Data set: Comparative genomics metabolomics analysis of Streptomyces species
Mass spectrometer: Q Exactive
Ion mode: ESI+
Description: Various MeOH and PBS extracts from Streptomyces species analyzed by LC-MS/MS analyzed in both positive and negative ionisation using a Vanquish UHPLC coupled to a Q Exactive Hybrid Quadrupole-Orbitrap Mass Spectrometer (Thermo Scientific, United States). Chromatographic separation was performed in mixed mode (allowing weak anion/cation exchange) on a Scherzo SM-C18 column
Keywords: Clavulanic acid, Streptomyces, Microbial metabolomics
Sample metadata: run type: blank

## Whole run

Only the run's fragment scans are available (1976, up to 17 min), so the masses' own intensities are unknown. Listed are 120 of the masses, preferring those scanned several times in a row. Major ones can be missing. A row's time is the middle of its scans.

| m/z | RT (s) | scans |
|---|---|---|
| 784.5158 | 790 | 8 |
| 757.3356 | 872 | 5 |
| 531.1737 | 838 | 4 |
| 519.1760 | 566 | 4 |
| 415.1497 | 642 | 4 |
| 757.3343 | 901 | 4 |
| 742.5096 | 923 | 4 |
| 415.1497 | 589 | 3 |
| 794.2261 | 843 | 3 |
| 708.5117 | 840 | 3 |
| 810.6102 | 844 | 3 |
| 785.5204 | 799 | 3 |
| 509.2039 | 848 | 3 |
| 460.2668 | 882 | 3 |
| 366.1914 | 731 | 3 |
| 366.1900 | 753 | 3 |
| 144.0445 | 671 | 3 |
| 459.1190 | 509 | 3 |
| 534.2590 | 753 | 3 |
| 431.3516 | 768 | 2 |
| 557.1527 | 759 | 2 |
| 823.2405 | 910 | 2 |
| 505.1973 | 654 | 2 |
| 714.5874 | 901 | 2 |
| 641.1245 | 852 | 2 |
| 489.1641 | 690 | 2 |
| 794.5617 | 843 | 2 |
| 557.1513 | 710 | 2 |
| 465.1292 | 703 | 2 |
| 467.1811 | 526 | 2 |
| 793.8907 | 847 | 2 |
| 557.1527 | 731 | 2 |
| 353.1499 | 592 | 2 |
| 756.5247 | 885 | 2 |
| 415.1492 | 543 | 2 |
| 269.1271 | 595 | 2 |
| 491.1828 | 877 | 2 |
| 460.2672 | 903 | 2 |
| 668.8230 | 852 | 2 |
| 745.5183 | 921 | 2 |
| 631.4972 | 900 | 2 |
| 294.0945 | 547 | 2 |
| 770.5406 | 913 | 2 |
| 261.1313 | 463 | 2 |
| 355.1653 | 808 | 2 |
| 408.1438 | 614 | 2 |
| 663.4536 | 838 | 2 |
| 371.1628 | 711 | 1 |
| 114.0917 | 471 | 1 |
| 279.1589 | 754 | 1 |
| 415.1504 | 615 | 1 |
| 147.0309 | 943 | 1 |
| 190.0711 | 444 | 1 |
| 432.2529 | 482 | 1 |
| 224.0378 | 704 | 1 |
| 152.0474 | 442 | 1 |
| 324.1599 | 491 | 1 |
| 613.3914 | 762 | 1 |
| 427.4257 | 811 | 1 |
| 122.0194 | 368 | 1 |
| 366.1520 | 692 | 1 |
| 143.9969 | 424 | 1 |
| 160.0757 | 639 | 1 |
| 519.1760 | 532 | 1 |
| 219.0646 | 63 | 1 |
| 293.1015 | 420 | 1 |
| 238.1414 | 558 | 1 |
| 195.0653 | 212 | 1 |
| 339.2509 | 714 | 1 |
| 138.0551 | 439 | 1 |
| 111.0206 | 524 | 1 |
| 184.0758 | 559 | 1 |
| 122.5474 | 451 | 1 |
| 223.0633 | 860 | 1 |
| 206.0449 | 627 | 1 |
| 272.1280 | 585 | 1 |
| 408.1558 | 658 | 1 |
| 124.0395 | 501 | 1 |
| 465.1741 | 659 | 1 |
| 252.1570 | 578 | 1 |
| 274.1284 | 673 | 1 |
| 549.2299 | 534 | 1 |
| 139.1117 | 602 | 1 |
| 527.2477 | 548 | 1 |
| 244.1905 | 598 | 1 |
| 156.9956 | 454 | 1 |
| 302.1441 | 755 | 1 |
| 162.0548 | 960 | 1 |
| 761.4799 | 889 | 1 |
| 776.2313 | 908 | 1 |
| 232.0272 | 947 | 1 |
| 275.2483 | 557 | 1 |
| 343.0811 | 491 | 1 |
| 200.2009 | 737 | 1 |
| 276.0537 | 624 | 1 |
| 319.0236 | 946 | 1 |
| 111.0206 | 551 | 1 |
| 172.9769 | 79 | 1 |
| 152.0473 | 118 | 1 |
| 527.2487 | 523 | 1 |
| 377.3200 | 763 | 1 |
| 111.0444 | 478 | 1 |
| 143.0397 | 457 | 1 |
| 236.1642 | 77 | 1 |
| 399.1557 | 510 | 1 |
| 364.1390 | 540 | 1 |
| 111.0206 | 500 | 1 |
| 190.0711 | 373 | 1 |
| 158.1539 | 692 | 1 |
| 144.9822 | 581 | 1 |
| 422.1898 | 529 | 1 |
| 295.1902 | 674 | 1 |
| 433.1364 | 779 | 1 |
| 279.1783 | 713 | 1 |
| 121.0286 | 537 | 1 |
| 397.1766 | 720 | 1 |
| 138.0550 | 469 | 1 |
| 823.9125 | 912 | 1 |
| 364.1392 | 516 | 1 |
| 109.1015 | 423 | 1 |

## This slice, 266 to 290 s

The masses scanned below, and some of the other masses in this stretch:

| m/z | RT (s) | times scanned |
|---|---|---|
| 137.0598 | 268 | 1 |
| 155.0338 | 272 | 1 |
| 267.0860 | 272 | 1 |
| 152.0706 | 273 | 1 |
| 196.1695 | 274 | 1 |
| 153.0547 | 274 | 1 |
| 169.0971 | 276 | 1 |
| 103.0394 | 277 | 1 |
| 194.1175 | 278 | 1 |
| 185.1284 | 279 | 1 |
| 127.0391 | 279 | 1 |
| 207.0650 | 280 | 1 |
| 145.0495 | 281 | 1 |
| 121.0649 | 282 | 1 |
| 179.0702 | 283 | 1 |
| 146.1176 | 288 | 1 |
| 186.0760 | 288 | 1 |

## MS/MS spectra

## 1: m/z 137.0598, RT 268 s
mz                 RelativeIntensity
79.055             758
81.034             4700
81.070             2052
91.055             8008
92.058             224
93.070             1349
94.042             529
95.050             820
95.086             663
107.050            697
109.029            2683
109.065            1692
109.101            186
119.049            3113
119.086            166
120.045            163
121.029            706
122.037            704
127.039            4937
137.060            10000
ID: Ion formula C8H9O2+; adduct and structure open.

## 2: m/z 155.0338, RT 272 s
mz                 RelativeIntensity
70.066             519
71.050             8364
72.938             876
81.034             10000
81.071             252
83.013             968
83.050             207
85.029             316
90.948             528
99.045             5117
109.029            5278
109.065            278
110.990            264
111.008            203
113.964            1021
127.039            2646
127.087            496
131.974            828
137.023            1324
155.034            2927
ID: [M+H]+, C7H6O4, O=C1C=C2C(=CCOC2O)O1, patulin [level 2]. (Organoheterocyclic compounds > Pyrans)

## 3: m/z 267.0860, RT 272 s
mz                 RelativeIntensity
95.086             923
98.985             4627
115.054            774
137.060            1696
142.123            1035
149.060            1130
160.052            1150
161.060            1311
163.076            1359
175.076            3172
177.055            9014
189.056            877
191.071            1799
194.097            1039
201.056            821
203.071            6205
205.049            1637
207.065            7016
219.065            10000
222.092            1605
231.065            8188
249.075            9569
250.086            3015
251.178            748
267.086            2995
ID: Ion C13H15O6+, likely [M+H]+ of C13H14O6; structure open.

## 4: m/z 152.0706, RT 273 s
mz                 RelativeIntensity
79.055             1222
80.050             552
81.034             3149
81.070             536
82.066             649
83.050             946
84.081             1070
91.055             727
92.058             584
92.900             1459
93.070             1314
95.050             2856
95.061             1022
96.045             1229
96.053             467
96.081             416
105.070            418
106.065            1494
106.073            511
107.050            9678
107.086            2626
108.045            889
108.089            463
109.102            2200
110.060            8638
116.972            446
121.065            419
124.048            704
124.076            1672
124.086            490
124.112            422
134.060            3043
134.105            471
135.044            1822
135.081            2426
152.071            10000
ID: Ion formula C8H10NO2+; adduct and structure open.

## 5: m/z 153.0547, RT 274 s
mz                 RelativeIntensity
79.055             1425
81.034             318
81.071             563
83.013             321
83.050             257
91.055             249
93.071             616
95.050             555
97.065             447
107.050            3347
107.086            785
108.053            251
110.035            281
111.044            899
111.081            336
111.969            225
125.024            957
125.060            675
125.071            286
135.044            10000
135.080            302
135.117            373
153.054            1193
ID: Ion formula C8H9O3+; adduct and structure open.

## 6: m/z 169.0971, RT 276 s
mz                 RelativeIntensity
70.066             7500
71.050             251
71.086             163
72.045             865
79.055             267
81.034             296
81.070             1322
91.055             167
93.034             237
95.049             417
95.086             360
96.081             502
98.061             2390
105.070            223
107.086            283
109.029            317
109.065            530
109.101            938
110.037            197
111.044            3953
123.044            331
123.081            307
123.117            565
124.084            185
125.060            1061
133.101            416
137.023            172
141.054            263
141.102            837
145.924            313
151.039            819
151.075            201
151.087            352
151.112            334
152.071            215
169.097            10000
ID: Ion formula C8H13N2O2+; adduct and structure open.

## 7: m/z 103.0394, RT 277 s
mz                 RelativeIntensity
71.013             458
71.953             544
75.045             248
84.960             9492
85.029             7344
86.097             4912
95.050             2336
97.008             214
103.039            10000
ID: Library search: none. Formula: undetermined. Losses from the precursor: H2O to 85.029. Low-mass fragments fit 85.029 C4H5O2+.

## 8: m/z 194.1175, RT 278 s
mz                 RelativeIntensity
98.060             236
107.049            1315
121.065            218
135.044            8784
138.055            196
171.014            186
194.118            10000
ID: Ion formula C11H16NO2+; adduct and structure open.

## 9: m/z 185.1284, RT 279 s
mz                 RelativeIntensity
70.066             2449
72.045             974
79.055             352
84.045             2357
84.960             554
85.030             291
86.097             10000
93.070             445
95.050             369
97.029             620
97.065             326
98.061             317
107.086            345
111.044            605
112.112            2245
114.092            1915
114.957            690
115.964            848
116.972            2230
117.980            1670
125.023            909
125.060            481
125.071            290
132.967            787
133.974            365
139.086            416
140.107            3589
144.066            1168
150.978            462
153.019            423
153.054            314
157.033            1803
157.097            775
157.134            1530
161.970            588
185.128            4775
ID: Ion formula C9H17N2O2+; adduct and structure open.

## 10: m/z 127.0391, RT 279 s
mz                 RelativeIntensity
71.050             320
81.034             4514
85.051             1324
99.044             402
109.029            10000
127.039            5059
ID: Ion formula C6H7O3+; adduct and structure open.

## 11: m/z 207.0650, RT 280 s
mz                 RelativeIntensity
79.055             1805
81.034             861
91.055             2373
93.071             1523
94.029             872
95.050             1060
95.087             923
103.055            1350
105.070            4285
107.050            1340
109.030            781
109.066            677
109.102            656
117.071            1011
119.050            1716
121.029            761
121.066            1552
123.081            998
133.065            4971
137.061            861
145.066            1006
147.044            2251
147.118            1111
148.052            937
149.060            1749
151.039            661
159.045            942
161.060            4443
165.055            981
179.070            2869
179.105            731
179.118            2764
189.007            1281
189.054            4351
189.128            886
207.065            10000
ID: Ion formula C11H11O4+; adduct and structure open.

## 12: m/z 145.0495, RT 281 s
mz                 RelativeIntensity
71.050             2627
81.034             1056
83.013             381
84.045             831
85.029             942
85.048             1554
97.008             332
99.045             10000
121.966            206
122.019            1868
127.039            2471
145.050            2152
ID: Ion formula C6H9O4+; adduct and structure open.

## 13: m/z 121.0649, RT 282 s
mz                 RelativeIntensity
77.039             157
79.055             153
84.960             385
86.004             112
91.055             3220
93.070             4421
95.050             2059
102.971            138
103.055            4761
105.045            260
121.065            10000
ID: Ion formula C8H9O+; adduct and structure open.

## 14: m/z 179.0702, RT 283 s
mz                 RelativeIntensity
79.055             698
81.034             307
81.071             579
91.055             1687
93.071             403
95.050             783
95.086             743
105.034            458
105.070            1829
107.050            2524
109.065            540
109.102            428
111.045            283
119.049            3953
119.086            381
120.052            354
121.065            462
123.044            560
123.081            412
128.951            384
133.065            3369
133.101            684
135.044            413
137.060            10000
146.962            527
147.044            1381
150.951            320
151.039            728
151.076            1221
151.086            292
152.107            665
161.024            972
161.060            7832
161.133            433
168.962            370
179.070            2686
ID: Ion formula C10H11O3+; adduct and structure open.

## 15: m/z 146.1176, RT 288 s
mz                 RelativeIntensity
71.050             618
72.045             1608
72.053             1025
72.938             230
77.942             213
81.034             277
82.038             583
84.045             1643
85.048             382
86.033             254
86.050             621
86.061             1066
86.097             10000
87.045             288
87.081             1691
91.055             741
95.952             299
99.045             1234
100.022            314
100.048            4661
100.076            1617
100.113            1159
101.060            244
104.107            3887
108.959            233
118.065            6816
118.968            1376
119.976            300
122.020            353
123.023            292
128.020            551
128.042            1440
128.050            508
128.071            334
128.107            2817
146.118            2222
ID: Ion formula C7H16NO2+; adduct and structure open.

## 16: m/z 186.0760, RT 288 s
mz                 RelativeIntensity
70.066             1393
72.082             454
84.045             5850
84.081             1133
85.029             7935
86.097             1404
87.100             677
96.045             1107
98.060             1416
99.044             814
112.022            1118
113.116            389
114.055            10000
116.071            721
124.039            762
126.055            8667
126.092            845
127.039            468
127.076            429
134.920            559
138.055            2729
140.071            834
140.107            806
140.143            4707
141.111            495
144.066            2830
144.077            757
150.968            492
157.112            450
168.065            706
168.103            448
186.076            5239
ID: Ion formula C8H12NO4+; adduct and structure open.

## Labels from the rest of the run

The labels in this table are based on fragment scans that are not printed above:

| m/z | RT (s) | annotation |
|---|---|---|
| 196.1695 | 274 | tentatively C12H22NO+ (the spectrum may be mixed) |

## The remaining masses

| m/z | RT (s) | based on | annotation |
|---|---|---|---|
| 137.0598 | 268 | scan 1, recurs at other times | C8H9O2+ (perhaps background, or a peak's tail) |
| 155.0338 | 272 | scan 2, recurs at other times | putatively patulin, C7H6O4 [M+H]+ (perhaps background, or a peak's tail) |
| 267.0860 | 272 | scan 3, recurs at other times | probably C13H14O6 [M+H]+ (perhaps background, or a peak's tail) |
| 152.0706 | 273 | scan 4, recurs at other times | C8H10NO2+ (perhaps background, or a peak's tail) |
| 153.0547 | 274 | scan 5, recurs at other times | C8H9O3+ (perhaps background, or a peak's tail) |
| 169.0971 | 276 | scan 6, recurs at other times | C8H13N2O2+ (perhaps background, or a peak's tail) |
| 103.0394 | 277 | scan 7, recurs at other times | unassigned (perhaps background, or a peak's tail) |
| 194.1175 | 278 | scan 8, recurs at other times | C11H16NO2+ (perhaps background, or a peak's tail) |
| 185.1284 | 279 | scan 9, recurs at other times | C9H17N2O2+ (perhaps background, or a peak's tail) |
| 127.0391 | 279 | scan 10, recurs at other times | C6H7O3+ (perhaps background, or a peak's tail) |
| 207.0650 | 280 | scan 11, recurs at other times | C11H11O4+ (perhaps background, or a peak's tail) |
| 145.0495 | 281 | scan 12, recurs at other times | C6H9O4+ (perhaps background, or a peak's tail) |
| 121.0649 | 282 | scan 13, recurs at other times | C8H9O+ (perhaps background, or a peak's tail) |
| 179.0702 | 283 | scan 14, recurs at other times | C10H11O3+ (perhaps background, or a peak's tail) |
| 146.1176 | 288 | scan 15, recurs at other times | C7H16NO2+ (perhaps background, or a peak's tail) |
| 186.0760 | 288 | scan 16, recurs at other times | C8H12NO4+ (perhaps background, or a peak's tail) |